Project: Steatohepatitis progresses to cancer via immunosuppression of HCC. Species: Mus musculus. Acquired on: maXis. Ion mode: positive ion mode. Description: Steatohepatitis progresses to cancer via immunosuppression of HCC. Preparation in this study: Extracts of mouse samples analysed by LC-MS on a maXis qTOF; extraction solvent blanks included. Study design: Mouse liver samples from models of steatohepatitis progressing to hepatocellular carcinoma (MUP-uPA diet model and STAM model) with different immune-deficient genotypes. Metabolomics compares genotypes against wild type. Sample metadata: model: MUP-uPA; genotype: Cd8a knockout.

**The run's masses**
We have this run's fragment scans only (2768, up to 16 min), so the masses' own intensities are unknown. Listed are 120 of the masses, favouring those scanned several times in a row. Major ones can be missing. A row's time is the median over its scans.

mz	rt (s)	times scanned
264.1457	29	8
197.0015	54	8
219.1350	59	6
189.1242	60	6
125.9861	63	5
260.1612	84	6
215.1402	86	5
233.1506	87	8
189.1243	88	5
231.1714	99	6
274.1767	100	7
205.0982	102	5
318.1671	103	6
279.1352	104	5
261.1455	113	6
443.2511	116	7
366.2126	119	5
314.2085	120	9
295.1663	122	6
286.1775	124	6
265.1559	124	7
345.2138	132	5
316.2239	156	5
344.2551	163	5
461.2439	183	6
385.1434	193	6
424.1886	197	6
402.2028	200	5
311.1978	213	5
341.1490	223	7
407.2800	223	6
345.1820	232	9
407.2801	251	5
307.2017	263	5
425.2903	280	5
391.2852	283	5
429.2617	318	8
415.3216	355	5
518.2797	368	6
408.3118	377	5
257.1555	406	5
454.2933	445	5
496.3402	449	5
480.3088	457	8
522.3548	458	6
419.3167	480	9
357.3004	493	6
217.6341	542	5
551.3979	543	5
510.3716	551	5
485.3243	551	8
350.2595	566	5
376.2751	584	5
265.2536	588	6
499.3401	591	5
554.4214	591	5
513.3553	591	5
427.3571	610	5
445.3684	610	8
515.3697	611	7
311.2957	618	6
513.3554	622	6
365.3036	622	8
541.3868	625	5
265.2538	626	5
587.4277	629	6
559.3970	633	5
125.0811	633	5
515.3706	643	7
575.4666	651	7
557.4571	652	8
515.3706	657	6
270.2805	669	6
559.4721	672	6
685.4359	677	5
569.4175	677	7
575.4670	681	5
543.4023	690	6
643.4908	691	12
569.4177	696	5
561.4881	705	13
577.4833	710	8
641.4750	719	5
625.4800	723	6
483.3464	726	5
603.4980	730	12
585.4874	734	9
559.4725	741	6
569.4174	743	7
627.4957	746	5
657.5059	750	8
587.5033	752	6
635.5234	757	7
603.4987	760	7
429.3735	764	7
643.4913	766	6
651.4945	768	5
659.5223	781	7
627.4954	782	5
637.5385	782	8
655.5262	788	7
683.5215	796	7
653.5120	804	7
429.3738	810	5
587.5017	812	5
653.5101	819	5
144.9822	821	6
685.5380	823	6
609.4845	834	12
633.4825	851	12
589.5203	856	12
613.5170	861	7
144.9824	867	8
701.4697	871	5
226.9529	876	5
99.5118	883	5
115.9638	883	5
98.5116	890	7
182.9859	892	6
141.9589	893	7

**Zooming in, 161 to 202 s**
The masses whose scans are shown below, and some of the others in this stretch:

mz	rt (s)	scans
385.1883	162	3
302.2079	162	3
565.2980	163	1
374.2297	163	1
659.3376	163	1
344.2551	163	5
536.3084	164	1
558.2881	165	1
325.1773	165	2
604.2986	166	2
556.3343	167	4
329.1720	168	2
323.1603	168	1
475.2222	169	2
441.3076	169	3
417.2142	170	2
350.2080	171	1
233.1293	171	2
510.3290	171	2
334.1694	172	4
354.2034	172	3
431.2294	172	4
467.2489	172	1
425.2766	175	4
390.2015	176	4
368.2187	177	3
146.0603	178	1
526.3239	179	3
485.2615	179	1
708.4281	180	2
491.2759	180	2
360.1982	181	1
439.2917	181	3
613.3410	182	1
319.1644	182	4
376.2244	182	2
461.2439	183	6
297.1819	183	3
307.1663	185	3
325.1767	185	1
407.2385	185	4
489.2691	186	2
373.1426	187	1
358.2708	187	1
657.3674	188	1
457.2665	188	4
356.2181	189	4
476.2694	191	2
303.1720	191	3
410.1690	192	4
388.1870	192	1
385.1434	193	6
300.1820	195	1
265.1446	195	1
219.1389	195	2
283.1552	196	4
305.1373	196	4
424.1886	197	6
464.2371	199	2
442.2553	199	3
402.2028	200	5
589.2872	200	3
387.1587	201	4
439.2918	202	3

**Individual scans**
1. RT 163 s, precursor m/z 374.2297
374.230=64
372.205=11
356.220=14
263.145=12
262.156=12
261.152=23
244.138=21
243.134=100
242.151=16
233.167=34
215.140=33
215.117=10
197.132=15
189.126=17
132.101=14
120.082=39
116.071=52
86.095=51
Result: Best ion formula, uncertain: C17H32N3O6+. (p = 0.83).
Structure candidates for C17H31N3O6 [M+H]+, most likely first:
Glu-Ile-Leu, CCC(C)C(NC(=O)C(N)CCC(=O)O)C(=O)NC(CC(C)C)C(=O)O 7%
Glu-Leu-Ile, CCC(C)C(NC(=O)C(CC(C)C)NC(=O)C(N)CCC(=O)O)C(=O)O 6%
none of these 87%
Fragment ions:
116.071 C5H10NO2+
120.082 C8H10N+
132.101 C6H14NO2+
197.132 C15H17+
215.140 C10H19N2O3+
233.167 C14H21N2O+
242.151 C11H20N3O3+
243.134 C11H19N2O4+
262.156 C14H20N3O2+
356.220 C17H30N3O5+ loss of H2O
374.230 C17H32N3O6+ (precursor)

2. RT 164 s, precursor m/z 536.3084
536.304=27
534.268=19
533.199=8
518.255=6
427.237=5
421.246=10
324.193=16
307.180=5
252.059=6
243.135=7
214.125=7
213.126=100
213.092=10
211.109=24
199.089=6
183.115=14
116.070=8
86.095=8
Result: Fragments with one fitting formula: 116.070 C5H10NO2+, 86.095 C5H12N+.

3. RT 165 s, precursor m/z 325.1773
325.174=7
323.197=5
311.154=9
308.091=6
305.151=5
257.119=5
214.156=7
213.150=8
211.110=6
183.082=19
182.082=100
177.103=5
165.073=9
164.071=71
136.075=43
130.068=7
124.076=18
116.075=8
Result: Best ion formula, uncertain: C16H25N2O5+. Another ion of the same compound would help confirm this. (p = 0.70).
Fragment ions:
124.076 C7H10NO+
136.075 C8H10NO+
164.071 C9H10NO2+
177.103 C10H13N2O+
182.082 C9H12NO3+
213.150 C12H21O3+
325.174 C16H25N2O5+ (precursor)

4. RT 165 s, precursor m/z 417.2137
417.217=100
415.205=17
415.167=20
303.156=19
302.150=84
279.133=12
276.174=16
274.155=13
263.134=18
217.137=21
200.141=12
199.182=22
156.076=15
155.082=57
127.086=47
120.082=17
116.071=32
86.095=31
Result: Best ion formula, uncertain: C21H29N4O5+. (p = 0.58).
Structure candidates for C21H28N4O5 [M+H]+, most likely first:
NC(Cc1ccccc1)C(=O)N1CCCC1C(=O)NCC(=O)N1CCCC1C(=O)O 9%
NCC(=O)N1CCCC1C(=O)NC(Cc1ccccc1)C(=O)N1CCCC1C(=O)O (in silico) 5%
CC=C(NC(=O)C(C)N)C(=O)NC(Cc1ccccc1)C(=O)N1CCCC1C(=O)O (in silico) 3%
none of these 83%
Fragment ions:
116.071 C5H10NO2+
120.082 C8H10N+
127.086 C6H11N2O+
155.082 C7H11N2O2+
156.076 C6H10N3O2+
199.182 C11H23N2O+
200.141 C9H18N3O2+
263.134 C9H19N4O5+
274.155 C15H20N3O2+
279.133 C14H19N2O4+
302.150 C16H20N3O3+
417.217 C21H29N4O5+ (precursor)

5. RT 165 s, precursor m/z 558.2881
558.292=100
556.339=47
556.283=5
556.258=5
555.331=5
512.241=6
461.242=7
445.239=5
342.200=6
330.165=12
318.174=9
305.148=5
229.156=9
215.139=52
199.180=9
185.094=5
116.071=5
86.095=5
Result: Best ion formula, uncertain: C22H49KNO12+. Another ion of the same compound would help confirm this.

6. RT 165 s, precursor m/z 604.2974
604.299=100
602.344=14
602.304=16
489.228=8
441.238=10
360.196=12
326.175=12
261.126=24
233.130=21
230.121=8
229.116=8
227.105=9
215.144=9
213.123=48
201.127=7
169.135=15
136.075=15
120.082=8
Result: Fragments with one fitting formula: 169.135 C9H17N2O+, 120.082 C8H10N+.

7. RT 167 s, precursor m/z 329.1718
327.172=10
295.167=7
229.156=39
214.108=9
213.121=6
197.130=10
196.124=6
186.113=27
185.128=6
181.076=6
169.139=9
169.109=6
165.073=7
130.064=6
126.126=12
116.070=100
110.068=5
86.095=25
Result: Best ion formula, uncertain: C15H25N2O6+. (p = 0.60). Likely class: Carboxylic acids and derivatives.
Fragment ions:
116.070 C5H10NO2+
181.076 C12H9N2+
185.128 C9H17N2O2+
186.113 C9H16NO3+
197.130 C10H17N2O2+
214.108 C10H16NO4+
229.156 C11H21N2O3+

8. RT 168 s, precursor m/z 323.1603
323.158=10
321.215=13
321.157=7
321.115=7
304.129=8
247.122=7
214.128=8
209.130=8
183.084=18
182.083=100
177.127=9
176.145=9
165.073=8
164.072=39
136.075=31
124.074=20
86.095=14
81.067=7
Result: Likely formula C16H22N2O5 ([M+H]+, ion C16H23N2O5+). This scan alone may not settle the call. (p = 0.73).
Fragment ions:
136.075 C8H10NO+
164.072 C9H10NO2+
176.145 C12H18N+
177.127 C12H17O+
182.083 C9H12NO3+
209.130 C11H17N2O2+
323.158 C16H23N2O5+ (precursor)

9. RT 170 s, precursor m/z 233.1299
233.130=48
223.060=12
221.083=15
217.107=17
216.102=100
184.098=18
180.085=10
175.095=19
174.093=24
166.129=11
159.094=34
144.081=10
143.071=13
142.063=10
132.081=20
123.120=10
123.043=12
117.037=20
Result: Tentatively Tryptophan ethyl ester, CCOC(=O)C(N)Cc1c[nH]c2ccccc12 or a related isomer (C13H16N2O2, [M+H]+).

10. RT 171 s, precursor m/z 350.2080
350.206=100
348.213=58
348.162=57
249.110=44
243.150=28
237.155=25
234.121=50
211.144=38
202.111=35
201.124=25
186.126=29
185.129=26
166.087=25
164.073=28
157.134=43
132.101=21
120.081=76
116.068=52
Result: Likely formula C18H27N3O4 ([M+H]+, ion C18H28N3O4+). This scan alone may not settle the call. (p = 0.79).
Structure candidates for C18H27N3O4 [M+H]+, most likely first:
Ala-Phe-Leu, CC(C)CC(NC(=O)C(Cc1ccccc1)NC(=O)C(C)N)C(=O)O 13%
Phe-Ala-Leu, CC(C)CC(NC(=O)C(C)NC(=O)C(N)Cc1ccccc1)C(=O)O 5%
Leu-Ala-Phe, CC(C)CC(N)C(=O)NC(C)C(=O)NC(Cc1ccccc1)C(=O)O 5%
Phe-Leu-Ala, CC(C)CC(NC(=O)C(N)Cc1ccccc1)C(=O)NC(C)C(=O)O 4%
Phe-Ala-Ile, CCC(C)C(NC(=O)C(C)NC(=O)C(N)Cc1ccccc1)C(=O)O 4%
none of these 69%
Fragment ions:
120.081 C8H10N+
132.101 C6H14NO2+
157.134 C8H17N2O+
166.087 C9H12NO2+
185.129 C9H17N2O2+
201.124 C9H17N2O3+
211.144 C11H19N2O2+
243.150 C15H19N2O+
350.206 C18H28N3O4+ (precursor)

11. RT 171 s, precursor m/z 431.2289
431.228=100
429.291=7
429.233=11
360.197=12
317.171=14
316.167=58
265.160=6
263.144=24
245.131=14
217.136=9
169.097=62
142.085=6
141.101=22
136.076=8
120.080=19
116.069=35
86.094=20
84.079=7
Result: Likely formula C22H30N4O5 ([M+H]+, ion C22H31N4O5+). (p = 0.91). Likely class: Polypeptides. This scan alone may not settle the call.
Structure candidates for C22H30N4O5 [M+H]+, most likely first:
CC(N)C(=O)N1CCCC1C(=O)NC(Cc1ccccc1)C(=O)N1CCCC1C(=O)O (in silico) 19%
none of these 81%
Fragment ions:
136.076 C8H10NO+
141.101 C7H13N2O+
169.097 C8H13N2O2+
245.131 C19H17+
263.144 C19H19O+
265.160 C19H21O+
316.167 C17H22N3O3+
431.228 C22H31N4O5+ (precursor)

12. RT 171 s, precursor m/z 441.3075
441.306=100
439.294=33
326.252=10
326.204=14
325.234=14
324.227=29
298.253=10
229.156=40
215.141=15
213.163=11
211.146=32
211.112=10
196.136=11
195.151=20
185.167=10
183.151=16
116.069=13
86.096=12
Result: Best ion formula, uncertain: C22H41N4O5+. This scan alone may not settle the call. (p = 0.82).
Fragment ions:
86.096 C5H12N+
183.151 C10H19N2O+
195.151 C11H19N2O+
211.112 C15H15O+
211.146 C11H19N2O2+
213.163 C16H21+
215.141 C10H19N2O3+
229.156 C11H21N2O3+
298.253 C21H32N+
324.227 C17H30N3O3+
441.306 C22H41N4O5+ (precursor)

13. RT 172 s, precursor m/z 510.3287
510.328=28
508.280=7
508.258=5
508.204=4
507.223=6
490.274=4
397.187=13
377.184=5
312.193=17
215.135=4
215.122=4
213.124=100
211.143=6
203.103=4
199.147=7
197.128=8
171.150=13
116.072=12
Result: Best ion formula, uncertain: C25H44N5O6+. (p = 0.60).
Structure candidates for C25H43N5O6 [M+H]+, most likely first:
CC(C)C(N)C(=O)NC(C(=O)NC(C(=O)N1CCCC1C(=O)N1CCCC1C(=O)O)C(C)C)C(C)C 5%
CCC(C)C(NC(=O)C(C)N)C(=O)NC(CC(C)C)C(=O)N1CCCC1C(=O)N1CCCC1C(=O)O 4%
CC(C)CC(N)C(=O)NC(C)C(=O)NC(CC(C)C)C(=O)N1CCCC1C(=O)N1CCCC1C(=O)O 4%
none of these 87%
Fragment ions:
116.072 C5H10NO2+
171.150 C9H19N2O+
203.103 C8H15N2O4+
213.124 C10H17N2O3+
312.193 C15H26N3O4+
510.328 C25H44N5O6+ (precursor)

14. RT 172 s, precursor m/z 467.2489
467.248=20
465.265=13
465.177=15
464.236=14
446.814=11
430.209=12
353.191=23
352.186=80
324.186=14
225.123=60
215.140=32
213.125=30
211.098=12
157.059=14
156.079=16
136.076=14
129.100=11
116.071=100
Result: Best ion formula, uncertain: C20H36N4NaO7+. Another ion of the same compound would help confirm this. (p = 0.50).
Fragment ions:
116.071 C5H10NO2+
136.076 C8H10NO+
156.079 C9H11NNa+
157.059 C4H10N2NaO3+
467.248 C20H36N4NaO7+ (precursor)

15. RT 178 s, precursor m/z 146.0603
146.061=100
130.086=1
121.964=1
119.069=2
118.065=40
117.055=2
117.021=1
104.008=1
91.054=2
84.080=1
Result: The ion is C9H8NO+. (p = 1.00).
Fragment ions:
91.054 C7H7+ loss of C2HNO
118.065 C8H8N+ loss of CO
146.061 C9H8NO+ (precursor)

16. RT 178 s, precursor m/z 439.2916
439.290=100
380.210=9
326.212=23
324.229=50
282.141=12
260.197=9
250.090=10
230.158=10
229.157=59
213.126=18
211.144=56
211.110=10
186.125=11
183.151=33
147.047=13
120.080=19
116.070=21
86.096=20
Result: Likely formula C22H38N4O5 ([M+H]+, ion C22H39N4O5+). (p = 0.92). Likely class: Polypeptides. This scan alone may not settle the call.
Structure candidates for C22H38N4O5 [M+H]+, most likely first:
CCC(C)C(N)C(=O)N1CCCC1C(=O)NC(CC(C)C)C(=O)N1CCCC1C(=O)O (in silico) 6%
CC(C)CC(N)C(=O)N1CCCC1C(=O)NC(CC(C)C)C(=O)N1CCCC1C(=O)O (in silico) 6%
CCC(C)C(NC(=O)C1CCCN1C(=O)C(N)CC(C)C)C(=O)N1CCCC1C(=O)O (in silico) 4%
none of these 84%
Fragment ions:
86.096 C5H12N+
116.070 C5H10NO2+
120.080 C8H10N+
183.151 C10H19N2O+
186.125 C8H16N3O2+
211.110 C10H15N2O3+
211.144 C11H19N2O2+
229.157 C11H21N2O3+
260.197 C12H26N3O3+
324.229 C17H30N3O3+
326.212 C21H28NO2+
439.290 C22H39N4O5+ (precursor)

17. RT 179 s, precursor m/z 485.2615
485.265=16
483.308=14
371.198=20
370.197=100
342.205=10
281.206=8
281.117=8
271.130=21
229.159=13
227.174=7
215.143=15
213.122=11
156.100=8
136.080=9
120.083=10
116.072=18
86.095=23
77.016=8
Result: Fragments with one fitting formula: 116.072 C5H10NO2+.

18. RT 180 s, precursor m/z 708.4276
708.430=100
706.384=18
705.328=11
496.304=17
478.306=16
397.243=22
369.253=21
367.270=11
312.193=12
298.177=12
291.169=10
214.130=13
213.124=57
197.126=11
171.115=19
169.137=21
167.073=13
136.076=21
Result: Best ion formula, uncertain: C34H58N7O9+. (p = 0.55).
Structure candidates for C34H57N7O9 [M+H]+, most likely first:
CC(C)C(NC(=O)C(NC(=O)C1CCCN1C(=O)C(N)C(C)O)C(C)C)C(=O)NC(C(=O)N1CCCC1C(=O)N1CCCC1C(=O)O)C(C)C 38%
none of these 62%
Fragment ions:
136.076 C8H10NO+
171.115 C8H15N2O2+
197.126 C5H17N4O4+
213.124 C10H17N2O3+
214.130 C8H16N5O2+
708.430 C34H58N7O9+ (precursor)

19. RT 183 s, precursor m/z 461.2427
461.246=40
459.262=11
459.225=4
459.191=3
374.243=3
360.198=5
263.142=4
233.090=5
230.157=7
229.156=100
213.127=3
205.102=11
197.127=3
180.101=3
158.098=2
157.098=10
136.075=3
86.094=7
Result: Likely formula C20H36N4O6S ([M+H]+, ion C20H37N4O6S+). (p = 0.90). Likely class: Carboxylic acids and derivatives.
Structure candidates for C20H36N4O6S [M+H]+, most likely first:
CCC(C)C(NC(=O)C1CCCN1C(=O)C(CCSC)NC(=O)C(N)C(C)O)C(=O)O (in silico) 13%
CSCCC(NC(=O)C(N)C(C)O)C(=O)N1CCCC1C(=O)NC(CC(C)C)C(=O)O (in silico) 6%
none of these 81%
Fragment ions:
157.098 C7H13N2O2+
229.156 C11H21N2O3+
360.198 C16H30N3O4S+
461.246 C20H37N4O6S+ (precursor)

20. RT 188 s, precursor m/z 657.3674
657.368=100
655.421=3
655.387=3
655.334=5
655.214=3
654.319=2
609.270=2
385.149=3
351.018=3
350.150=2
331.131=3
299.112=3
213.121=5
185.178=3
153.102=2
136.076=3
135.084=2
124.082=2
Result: The ion is C28H58NaO15+. Another ion of the same compound would help confirm this.

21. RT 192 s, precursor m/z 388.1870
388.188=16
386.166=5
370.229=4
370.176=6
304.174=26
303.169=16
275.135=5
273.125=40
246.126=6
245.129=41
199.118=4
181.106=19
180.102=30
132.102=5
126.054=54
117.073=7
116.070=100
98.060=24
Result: Likely formula C20H25N3O5 ([M+H]+, ion C20H26N3O5+). (p = 0.97).
Structure candidates for C20H25N3O5 [M+H]+, most likely first:
O=CN1CCCC1C(=O)NC(Cc1ccccc1)C(=O)N1CCCC1C(=O)O (in silico) 20%
none of these 80%
Fragment ions:
98.060 C5H8NO+
116.070 C5H10NO2+
126.054 C6H8NO2+
132.102 C6H14NO2+
180.102 C10H14NO2+
245.129 C14H17N2O2+
273.125 C15H17N2O3+
303.169 C17H23N2O3+ loss of C3H3NO2
370.176 C20H24N3O4+ loss of H2O
388.188 C20H26N3O5+ (precursor)

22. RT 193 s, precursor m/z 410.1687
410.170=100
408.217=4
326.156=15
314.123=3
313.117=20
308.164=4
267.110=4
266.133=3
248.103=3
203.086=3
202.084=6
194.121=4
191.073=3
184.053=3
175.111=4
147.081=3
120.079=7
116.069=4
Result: Appears at about the same time as scan 21, and together they fit one molecule, C20H25N3O5, as [M+H]+ there and [M+Na]+ here. The ion is then C20H25N3NaO5+.
Fragment ions:
120.079 C6H11NNa+
147.081 C10H11O+
175.111 C12H15O+
203.086 C16H11+
267.110 C14H16N2NaO2+
308.164 C18H23NNaO2+
410.170 C20H25N3NaO5+ (precursor)

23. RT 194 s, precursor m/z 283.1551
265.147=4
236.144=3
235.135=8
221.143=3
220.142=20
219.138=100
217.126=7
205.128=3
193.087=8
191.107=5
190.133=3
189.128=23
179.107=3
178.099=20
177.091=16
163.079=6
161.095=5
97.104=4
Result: Likely formula C15H22O5 ([M+H]+, ion C15H23O5+). (p = 0.93).
Fragment ions:
161.095 C11H13O+
177.091 C11H13O2+
189.128 C13H17O+ loss of C2H6O4
191.107 C12H15O2+ loss of C3H8O3
193.087 C11H13O3+ loss of C4H10O2
219.138 C14H19O2+ loss of CH2O2 + H2O
235.135 C14H19O3+ loss of CH4O2

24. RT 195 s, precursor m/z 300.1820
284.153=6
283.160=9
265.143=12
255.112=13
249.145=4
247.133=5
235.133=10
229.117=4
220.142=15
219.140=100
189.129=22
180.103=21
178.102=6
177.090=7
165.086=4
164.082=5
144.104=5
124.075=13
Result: Elutes with scan 23, and together they fit one molecule, C15H22O5, as [M+H]+ there and [M+NH4]+ here. So this ion is probably C15H26NO5+.
Fragment ions:
180.103 C10H14NO2+
189.129 C13H17O+
219.140 C14H19O2+
235.133 C14H19O3+
247.133 C15H19O3+ loss of 2 H2O + NH3
265.143 C15H21O4+ loss of H2O + NH3

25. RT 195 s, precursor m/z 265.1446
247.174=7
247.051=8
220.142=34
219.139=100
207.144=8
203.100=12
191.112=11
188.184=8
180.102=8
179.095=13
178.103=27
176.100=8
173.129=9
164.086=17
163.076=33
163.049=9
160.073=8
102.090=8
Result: Elutes with scan 23, and together they fit one molecule, C15H22O5, as [M+H]+ there and [M+H-H2O]+ here. The ion is then C15H21O4+.
Fragment ions:
163.076 C10H11O2+
219.139 C14H19O2+ loss of CH2O2

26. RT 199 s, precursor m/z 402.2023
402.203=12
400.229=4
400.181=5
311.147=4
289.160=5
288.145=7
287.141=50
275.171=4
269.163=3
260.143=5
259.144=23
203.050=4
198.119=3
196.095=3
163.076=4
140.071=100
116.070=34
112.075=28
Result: Likely formula C21H27N3O5 ([M+H]+, ion C21H28N3O5+). (p = 0.95). Likely class: Polypeptides.
Structure candidates for C21H27N3O5 [M+H]+, most likely first:
CC(=O)N1CCCC1C(=O)NC(Cc1ccccc1)C(=O)N1CCCC1C(=O)O (in silico) 23%
none of these 77%
Fragment ions:
112.075 C6H10NO+
116.070 C5H10NO2+
140.071 C7H10NO2+
259.144 C15H19N2O2+
260.143 C19H18N+
287.141 C16H19N2O3+
402.203 C21H28N3O5+ (precursor)

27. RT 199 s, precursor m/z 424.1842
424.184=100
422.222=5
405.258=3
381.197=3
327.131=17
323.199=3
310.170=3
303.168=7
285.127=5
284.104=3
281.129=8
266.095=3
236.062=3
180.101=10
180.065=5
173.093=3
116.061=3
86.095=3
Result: Likely formula C21H27N3O5 ([M+Na]+, ion C21H27N3NaO5+). (p = 0.93). Likely class: Polypeptides. Another ion of the same compound would help confirm this.
Fragment ions:
180.065 C9H10NO3+
180.101 C8H15NNaO2+
285.127 C19H18NaO+
303.168 C15H24N2NaO3+
327.131 C16H20N2NaO4+ loss of C5H7NO
424.184 C21H27N3NaO5+ (precursor)

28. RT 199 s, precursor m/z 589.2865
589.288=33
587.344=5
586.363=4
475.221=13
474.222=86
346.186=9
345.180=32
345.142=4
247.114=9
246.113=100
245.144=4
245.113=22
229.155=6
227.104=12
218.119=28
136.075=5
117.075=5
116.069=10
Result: Likely formula C29H40N4O9 ([M+H]+, ion C29H41N4O9+). (p = 0.91).
Fragment ions:
218.119 C13H16NO2+
227.104 C10H15N2O4+
229.155 C11H21N2O3+
245.113 C10H17N2O5+
246.113 C14H16NO3+
474.222 C24H32N3O7+
589.288 C29H41N4O9+ (precursor)

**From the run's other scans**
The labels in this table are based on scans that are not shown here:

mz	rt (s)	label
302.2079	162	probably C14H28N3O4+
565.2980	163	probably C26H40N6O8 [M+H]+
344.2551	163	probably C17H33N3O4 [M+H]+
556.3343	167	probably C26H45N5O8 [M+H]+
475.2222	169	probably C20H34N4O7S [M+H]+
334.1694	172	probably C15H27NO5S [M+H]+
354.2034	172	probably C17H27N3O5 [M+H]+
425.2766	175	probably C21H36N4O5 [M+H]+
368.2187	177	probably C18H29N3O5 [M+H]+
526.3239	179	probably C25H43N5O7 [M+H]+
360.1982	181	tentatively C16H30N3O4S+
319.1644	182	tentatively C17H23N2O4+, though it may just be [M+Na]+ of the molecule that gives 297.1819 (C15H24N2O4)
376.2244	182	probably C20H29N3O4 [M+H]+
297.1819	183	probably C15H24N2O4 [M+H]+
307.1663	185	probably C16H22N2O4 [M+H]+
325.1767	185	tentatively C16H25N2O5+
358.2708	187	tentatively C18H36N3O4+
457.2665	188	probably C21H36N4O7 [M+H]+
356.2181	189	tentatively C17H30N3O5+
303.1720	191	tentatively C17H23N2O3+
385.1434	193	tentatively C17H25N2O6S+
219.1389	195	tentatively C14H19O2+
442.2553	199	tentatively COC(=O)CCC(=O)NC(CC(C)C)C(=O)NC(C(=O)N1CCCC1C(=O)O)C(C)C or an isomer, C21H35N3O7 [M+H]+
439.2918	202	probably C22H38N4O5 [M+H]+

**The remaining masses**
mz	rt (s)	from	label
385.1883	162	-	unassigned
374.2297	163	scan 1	tentatively C17H32N3O6+
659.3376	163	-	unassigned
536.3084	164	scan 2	unassigned
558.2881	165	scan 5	tentatively C22H49KNO12+
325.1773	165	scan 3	tentatively C16H25N2O5+
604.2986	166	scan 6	unassigned
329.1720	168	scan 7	tentatively C15H25N2O6+
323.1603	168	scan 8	probably C16H22N2O5 [M+H]+
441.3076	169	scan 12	tentatively C22H41N4O5+
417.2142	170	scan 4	tentatively C21H29N4O5+
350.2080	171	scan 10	probably C18H27N3O4 [M+H]+
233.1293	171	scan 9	tentatively Tryptophan ethyl ester or an isomer, C13H16N2O2 [M+H]+
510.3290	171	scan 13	tentatively C25H44N5O6+
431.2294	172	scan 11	probably C22H30N4O5 [M+H]+
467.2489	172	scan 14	tentatively C20H36N4NaO7+
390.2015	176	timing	probably [M+Na]+ of the molecule that gives 368.2187 (C18H29N3O5)
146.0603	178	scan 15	C9H8NO+
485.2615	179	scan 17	unassigned
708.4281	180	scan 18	tentatively C34H58N7O9+
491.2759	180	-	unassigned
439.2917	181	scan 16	probably C22H38N4O5 [M+H]+
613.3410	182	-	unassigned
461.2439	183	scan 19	probably C20H36N4O6S [M+H]+
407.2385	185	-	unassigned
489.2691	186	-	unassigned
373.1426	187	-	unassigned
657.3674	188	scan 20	probably C28H58NaO15+
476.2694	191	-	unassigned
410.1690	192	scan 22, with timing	probably [M+Na]+ of the molecule that gives 388.1870 (C20H25N3O5)
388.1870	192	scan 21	probably C20H25N3O5 [M+H]+
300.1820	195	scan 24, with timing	probably [M+NH4]+ of the molecule that gives 283.1552 (C15H22O5)
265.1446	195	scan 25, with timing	probably [M+H-H2O]+ of the molecule that gives 283.1552 (C15H22O5)
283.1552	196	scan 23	probably C15H22O5 [M+H]+
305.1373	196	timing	probably [M+Na]+ of the molecule that gives 283.1552 (C15H22O5)
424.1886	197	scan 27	probably C21H27N3O5 [M+Na]+
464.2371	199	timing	probably [M+Na]+ of the molecule that gives 442.2553 (C21H35N3O7)
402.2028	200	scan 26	probably C21H27N3O5 [M+H]+
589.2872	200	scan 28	probably C29H40N4O9 [M+H]+
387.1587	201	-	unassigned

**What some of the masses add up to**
- At 177 s, 2 masses probably come from one molecule, C18H29N3O5: 368.2187 [M+H]+ and 390.2015 [M+Na]+.
- At 192 s, 2 masses probably come from one molecule, C20H25N3O5: 388.1870 [M+H]+ and 410.1690 [M+Na]+.
- At 196 s, 4 masses probably come from one molecule, C15H22O5: 283.1552 [M+H]+, 305.1373 [M+Na]+, 300.1820 [M+NH4]+ and 265.1446 [M+H-H2O]+.
- At 199 s, 2 masses probably come from one molecule, tentatively COC(=O)CCC(=O)NC(CC(C)C)C(=O)NC(C(=O)N1CCCC1C(=O)O)C(C)C or an isomer (C21H35N3O7): 442.2553 [M+H]+ and 464.2371 [M+Na]+.